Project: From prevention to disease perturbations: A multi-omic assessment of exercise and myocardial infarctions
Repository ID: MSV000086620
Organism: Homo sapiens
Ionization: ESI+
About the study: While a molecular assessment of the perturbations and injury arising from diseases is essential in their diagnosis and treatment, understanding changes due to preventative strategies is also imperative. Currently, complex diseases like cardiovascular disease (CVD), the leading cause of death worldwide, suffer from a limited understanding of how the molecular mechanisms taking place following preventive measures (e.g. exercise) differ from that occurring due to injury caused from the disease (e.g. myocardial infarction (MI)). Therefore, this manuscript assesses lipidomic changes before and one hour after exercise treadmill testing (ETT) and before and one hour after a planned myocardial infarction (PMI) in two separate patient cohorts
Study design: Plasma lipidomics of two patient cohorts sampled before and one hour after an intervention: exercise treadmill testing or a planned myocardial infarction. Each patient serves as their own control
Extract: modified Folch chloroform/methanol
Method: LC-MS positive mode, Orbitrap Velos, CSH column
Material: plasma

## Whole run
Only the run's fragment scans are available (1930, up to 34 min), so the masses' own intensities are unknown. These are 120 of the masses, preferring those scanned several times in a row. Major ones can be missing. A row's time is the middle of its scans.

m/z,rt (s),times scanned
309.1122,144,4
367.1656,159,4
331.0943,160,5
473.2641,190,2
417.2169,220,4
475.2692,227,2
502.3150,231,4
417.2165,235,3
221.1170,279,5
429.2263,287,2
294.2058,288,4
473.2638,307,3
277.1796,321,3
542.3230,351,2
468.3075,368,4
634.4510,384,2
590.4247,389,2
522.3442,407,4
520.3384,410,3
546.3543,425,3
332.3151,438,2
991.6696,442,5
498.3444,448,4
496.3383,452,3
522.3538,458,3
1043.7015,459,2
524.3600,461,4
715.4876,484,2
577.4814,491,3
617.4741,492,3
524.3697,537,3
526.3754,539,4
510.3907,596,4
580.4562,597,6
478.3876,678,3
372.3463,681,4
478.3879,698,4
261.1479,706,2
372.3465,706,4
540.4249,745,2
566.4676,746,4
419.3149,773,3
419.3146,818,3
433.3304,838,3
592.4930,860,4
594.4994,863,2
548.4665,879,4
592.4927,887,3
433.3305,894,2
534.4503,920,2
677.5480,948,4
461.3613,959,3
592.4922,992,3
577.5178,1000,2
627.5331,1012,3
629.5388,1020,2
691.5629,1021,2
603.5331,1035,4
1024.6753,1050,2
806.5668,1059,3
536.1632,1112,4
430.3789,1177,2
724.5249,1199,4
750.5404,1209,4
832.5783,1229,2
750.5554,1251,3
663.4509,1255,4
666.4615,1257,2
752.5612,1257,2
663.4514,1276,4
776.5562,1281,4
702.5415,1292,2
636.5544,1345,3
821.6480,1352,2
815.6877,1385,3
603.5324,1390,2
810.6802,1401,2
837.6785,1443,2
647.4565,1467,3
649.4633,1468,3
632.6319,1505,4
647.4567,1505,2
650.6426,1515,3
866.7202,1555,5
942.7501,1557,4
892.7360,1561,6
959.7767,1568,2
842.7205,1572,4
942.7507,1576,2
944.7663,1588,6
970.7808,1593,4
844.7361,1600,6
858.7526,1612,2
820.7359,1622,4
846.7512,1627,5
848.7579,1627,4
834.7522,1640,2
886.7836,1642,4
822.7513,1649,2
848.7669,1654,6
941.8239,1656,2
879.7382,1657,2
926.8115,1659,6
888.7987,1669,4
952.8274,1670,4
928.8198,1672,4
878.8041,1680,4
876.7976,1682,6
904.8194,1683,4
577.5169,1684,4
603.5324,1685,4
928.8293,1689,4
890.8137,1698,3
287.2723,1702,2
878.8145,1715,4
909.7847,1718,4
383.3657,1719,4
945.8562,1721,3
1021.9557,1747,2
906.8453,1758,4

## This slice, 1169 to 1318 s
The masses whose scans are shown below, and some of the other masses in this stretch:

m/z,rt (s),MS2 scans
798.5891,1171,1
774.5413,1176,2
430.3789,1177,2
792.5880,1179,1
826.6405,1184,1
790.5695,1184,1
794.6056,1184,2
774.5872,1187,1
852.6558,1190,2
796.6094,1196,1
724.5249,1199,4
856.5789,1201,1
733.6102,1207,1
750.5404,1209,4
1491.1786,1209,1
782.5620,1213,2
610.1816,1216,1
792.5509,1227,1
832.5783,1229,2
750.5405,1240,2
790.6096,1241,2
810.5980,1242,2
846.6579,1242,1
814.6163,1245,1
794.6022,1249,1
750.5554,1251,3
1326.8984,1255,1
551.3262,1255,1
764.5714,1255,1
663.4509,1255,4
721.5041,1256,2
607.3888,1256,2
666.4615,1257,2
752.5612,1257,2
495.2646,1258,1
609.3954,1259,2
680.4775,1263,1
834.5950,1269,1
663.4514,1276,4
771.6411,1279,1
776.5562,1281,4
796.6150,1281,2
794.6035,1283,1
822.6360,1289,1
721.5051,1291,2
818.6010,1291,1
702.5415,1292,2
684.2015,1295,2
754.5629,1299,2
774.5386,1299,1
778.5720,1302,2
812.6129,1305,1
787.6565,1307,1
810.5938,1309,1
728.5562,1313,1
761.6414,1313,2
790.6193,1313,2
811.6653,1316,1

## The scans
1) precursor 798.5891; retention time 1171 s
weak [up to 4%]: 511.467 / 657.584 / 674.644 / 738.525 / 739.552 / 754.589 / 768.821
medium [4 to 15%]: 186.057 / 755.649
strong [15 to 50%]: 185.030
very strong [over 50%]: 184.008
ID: Ion formula probably C45H83NO8P+. What was isolated is the M+2 isotope of that ion.

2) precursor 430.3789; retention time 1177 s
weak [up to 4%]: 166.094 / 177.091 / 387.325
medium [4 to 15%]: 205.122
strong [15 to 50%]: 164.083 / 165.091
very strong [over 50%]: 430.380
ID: Low-mass fragments fit 165.091 C10H13O2+. Tentative formulas, best first: C25H53NO2P+ 0.08. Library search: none.

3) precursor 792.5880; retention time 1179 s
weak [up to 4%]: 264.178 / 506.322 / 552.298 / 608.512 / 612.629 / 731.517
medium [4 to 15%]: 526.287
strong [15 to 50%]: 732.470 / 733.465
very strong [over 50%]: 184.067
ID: Ion formula probably C46H83NO7P+. Some main peaks are unassigned, so the spectrum may be mixed.

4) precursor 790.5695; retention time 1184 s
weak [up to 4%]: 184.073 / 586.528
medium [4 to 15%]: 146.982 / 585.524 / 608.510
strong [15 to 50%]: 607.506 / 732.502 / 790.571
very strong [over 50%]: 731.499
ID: Losses from the precursor: C3H9N to 731.499. Assigned product ions: 731.499 C41H73NaO7P+, 585.524 C39H69O3+, 146.982 C2H5NaO4P+. Ion C44H82NNaO7P+, likely [M+Na]+ of C44H82NO7P; structure open.

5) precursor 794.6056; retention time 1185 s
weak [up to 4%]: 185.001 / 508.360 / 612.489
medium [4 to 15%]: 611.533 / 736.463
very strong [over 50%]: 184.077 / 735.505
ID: Composition C46H85NO7P+; not identified further. A better scan would help confirm this.

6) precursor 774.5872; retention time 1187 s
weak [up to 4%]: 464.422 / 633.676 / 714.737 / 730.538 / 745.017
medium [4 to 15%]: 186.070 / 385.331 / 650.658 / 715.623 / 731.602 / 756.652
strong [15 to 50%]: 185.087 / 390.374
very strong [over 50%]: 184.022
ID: Ion formula probably C46H80NO8+.

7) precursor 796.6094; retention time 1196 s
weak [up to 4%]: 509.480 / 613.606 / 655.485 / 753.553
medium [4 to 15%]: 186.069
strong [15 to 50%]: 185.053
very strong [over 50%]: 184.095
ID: Ion formula probably C46H85NO7P+. What was isolated is the M+2 isotope of that ion.

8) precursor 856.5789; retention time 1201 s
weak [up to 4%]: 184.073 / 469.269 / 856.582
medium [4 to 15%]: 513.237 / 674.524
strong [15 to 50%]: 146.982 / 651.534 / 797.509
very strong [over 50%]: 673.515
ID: Losses from the precursor: C3H9N to 797.509. Fragments: 797.509 C45H75NaO8P+, 651.534 C43H71O4+, 146.982 C2H5NaO4P+. Tentatively the lipid PC 40:6 (C48H84NO8P, [M+Na]+).

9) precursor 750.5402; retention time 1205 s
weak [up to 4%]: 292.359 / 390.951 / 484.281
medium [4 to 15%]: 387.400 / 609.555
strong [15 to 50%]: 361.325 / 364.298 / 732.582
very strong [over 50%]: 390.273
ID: Composition C43H77NO7P+; not identified further. A better scan would help confirm this.

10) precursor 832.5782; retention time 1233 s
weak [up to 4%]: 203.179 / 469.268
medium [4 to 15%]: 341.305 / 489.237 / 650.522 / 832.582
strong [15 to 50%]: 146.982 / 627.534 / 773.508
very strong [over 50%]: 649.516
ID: Losses from the precursor: C3H9N to 773.508. Assigned product ions: 773.508 C43H75NaO8P+, 627.534 C41H71O4+, 341.305 C21H41O3+, 146.982 C2H5NaO4P+. Tentatively the lipid PC 38:4 (C46H84NO8P, [M+Na]+).

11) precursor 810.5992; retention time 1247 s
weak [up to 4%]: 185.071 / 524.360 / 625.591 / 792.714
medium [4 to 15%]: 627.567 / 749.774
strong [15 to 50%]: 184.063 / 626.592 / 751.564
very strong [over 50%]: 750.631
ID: Composition C46H85NO8P+; not identified further.

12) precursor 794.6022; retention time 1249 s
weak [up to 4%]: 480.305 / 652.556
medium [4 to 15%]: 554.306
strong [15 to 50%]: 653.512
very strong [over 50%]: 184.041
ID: Ion formula probably C46H85NO7P+. A better scan would help confirm this.

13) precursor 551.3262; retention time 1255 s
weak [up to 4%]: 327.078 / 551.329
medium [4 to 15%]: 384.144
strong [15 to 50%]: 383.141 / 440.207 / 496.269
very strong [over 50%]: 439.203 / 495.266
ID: Losses from the precursor: C4H8 to 495.266. Peaks explained: 495.266 C30H40O4P+, 439.203 C26H32O4P+, 383.141 C22H24O4P+. Ion C34H48O4P+, likely [M+H]+ of C34H47O4P; structure open.
Possible structures for C34H47O4P [M+H]+ (probability):
- bis(2,4-ditert-butylphenyl) phenyl phosphate, CC(C)(C)c1ccc(OP(=O)(Oc2ccccc2)Oc2ccc(C(C)(C)C)cc2C(C)(C)C)c(C(C)(C)C)c1 (0.28)
- CC(C)(C)c1ccc(OP(=O)(Oc2ccc(C(C)(C)C)cc2)Oc2ccc(C(C)(C)C)cc2C(C)(C)C)cc1 (in silico) (0.03)
- other (0.69)

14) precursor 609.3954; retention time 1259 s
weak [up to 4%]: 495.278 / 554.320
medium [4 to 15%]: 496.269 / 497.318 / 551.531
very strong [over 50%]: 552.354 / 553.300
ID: Ion formula probably C38H56O4P+. What was isolated is the M+2 isotope of that ion.

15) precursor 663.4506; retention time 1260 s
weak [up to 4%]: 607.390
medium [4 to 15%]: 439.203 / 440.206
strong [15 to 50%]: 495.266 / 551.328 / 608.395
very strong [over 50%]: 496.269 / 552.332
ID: Fragments: 551.328 C34H48O4P+, 495.266 C30H40O4P+, 439.203 C26H32O4P+. Likely Tris(2,4-di-tert-butylphenyl)phosphate, CC(C)(C)c1ccc(OP(=O)(Oc2ccc(C(C)(C)C)cc2C(C)(C)C)Oc2ccc(C(C)(C)C)cc2C(C)(C)C)c(C(C)(C)C)c1 (C42H63O4P, [M+H]+).

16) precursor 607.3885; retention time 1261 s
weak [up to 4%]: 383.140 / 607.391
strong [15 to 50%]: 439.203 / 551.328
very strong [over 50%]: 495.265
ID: Losses from the precursor: C4H8 to 551.328. Assigned ions: 551.328 C34H48O4P+, 495.265 C30H40O4P+, 439.203 C26H32O4P+. Ion C38H56O4P+, likely [M+H]+ of C38H55O4P; structure open. Likely class: Organic phosphoric acids and derivatives.
Possible structures for C38H55O4P [M+H]+ (probability):
- CC(C)(C)c1ccc(OP(=O)(Oc2ccc(C(C)(C)C)cc2C(C)(C)C)Oc2ccc(C(C)(C)C)cc2C(C)(C)C)cc1 (in silico) (0.16)
- (2-tert-butylphenyl) bis(2,4-ditert-butylphenyl) phosphate, CC(C)(C)c1ccc(OP(=O)(Oc2ccccc2C(C)(C)C)Oc2ccc(C(C)(C)C)cc2C(C)(C)C)c(C(C)(C)C)c1 (0.04)
- other (0.80)

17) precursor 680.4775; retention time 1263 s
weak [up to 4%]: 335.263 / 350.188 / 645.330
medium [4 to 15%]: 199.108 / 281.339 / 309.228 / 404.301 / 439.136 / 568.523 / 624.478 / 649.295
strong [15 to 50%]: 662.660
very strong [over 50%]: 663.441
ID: Ion formula probably C42H67NO4P+. Another ion of the same compound would help confirm this.

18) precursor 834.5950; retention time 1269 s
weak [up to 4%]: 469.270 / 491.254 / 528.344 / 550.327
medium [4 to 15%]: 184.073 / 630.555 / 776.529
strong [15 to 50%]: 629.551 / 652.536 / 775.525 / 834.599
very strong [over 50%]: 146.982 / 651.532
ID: Losses from the precursor: C3H9N to 775.525. Fragment formulas: 775.525 C43H77NaO8P+, 146.982 C2H5NaO4P+. Ion formula probably C46H86NNaO8P+. Likely class: Glycerophospholipids.

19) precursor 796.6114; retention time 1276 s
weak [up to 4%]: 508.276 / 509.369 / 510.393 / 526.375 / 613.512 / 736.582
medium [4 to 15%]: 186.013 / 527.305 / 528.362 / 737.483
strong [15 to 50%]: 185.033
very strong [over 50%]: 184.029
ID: Ion formula probably C46H85NO7P+. What was isolated is the M+2 isotope of that ion.

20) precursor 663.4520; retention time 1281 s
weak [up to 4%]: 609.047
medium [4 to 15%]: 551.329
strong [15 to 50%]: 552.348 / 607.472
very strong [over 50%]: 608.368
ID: Composition C42H64O4P+; not identified further. A better scan would help confirm this. Some main peaks are unassigned, so the spectrum may be mixed.

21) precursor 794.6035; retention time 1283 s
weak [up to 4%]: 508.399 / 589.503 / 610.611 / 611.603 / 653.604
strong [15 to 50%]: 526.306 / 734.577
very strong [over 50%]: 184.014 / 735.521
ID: Ion formula probably C46H85NO7P+. A better scan would help confirm this.

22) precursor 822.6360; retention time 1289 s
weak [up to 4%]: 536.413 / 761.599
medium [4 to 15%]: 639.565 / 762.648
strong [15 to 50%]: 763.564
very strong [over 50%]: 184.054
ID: Losses from the precursor: C3H9N to 763.564. Ion formula probably C48H89NO7P+. A better scan would help confirm this.

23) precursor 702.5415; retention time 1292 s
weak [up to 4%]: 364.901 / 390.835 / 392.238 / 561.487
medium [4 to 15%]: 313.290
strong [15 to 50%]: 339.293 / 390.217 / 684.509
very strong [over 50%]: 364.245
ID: Ion formula probably C39H77NO7P+. A better scan would help confirm this.

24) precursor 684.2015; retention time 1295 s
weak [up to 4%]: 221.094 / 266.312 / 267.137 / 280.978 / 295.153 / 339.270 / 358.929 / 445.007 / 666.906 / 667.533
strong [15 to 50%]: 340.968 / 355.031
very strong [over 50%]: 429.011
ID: Reads as siloxane background ion. A better scan would help confirm this.

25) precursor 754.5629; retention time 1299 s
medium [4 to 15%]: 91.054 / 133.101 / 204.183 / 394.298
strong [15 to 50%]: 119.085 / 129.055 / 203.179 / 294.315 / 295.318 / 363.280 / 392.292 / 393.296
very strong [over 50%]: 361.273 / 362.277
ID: Low-mass fragments fit 133.101 C10H13+, 129.055 C6H9O3+, 119.085 C9H11+, 91.054 C7H7+. No confident formula. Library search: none.

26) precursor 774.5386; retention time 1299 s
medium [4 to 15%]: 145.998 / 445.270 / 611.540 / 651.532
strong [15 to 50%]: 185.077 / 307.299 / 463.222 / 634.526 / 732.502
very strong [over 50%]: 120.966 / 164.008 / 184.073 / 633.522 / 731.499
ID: Losses from the precursor: C2H8NO4P to 633.522. Ion formula probably C43H78NNaO7P+. Likely class: Glycerophospholipids. A better scan would help confirm this.

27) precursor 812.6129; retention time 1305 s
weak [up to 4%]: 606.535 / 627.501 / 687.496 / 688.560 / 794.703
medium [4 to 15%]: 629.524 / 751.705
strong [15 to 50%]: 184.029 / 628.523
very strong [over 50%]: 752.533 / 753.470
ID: Ion formula probably C46H87NO8P+. A better scan would help confirm this.

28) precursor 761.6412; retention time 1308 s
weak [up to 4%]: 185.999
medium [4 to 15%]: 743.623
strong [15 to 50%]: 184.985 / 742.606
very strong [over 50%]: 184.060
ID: Ion formula probably C43H88N2O6P+. What was isolated is the M+2 isotope of that ion.

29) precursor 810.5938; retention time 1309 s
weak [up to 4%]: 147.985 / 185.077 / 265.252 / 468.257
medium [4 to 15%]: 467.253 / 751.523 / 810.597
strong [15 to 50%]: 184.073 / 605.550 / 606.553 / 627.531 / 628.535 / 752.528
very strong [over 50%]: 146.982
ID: Losses from the precursor: C3H9N to 751.523. Ion formula probably C44H86NNaO8P+. A better scan would help confirm this.

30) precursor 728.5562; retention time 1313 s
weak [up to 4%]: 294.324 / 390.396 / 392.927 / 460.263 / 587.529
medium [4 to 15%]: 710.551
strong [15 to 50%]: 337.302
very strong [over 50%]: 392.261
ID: Ion formula probably C41H79NO7P+.

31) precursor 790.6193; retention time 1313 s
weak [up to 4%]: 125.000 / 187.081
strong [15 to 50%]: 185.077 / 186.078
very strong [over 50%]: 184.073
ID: Probably PC 36:1, C44H86NO8P, as [M+H]+. What was isolated is the M+2 isotope of that ion.

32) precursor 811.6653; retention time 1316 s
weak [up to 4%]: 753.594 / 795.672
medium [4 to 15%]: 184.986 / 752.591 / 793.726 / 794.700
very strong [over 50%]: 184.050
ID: Ion formula probably C47H92N2O6P+. A better scan would help confirm this.

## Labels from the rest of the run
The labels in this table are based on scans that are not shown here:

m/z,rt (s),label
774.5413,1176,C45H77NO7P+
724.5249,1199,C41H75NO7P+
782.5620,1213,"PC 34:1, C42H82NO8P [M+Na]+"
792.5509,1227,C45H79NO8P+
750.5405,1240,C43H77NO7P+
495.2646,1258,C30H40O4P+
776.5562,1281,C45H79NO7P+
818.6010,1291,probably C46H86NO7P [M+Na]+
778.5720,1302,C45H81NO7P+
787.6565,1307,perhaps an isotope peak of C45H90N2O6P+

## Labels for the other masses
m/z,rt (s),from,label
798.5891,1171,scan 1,perhaps an isotope peak of C45H83NO8P+
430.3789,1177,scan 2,not assigned
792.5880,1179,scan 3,tentatively C46H83NO7P+ (the spectrum may be mixed)
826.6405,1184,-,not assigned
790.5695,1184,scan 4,probably C44H82NO7P [M+Na]+
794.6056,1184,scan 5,probably C46H85NO7P+
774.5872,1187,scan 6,tentatively C46H80NO8+
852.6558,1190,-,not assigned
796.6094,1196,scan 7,perhaps an isotope peak of C46H85NO7P+
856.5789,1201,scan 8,"tentatively PC 40:6, C48H84NO8P [M+Na]+"
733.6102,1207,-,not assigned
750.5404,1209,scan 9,probably C43H77NO7P+
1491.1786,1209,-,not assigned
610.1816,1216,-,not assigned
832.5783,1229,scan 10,"tentatively PC 38:4, C46H84NO8P [M+Na]+"
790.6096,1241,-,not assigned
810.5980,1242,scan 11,probably C46H85NO8P+
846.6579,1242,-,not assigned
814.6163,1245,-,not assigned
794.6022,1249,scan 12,tentatively C46H85NO7P+
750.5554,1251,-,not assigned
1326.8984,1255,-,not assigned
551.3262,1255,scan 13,probably C34H47O4P [M+H]+
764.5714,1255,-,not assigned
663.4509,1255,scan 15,"likely Tris(2,4-di-tert-butylphenyl)phosphate, C42H63O4P [M+H]+, usually a lab contaminant"
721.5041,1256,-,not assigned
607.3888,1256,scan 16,probably C38H55O4P [M+H]+
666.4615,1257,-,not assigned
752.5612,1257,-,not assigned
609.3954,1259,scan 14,perhaps an isotope peak of C38H56O4P+
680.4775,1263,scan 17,tentatively C42H67NO4P+
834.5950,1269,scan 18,tentatively C46H86NNaO8P+
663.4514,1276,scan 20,probably C42H64O4P+ (the spectrum may be mixed)
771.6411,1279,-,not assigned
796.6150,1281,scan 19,perhaps an isotope peak of C46H85NO7P+
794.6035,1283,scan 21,tentatively C46H85NO7P+
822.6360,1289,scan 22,tentatively C48H89NO7P+
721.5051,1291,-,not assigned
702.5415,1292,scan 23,tentatively C39H77NO7P+
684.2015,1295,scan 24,probably a siloxane background ion
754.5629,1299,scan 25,not assigned
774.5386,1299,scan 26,tentatively C43H78NNaO7P+
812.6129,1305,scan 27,tentatively C46H87NO8P+
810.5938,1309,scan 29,tentatively C44H86NNaO8P+
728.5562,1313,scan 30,tentatively C41H79NO7P+
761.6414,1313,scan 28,perhaps an isotope peak of C43H88N2O6P+
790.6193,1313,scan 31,perhaps an isotope peak of C44H87NO8P+
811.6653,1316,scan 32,tentatively C47H92N2O6P+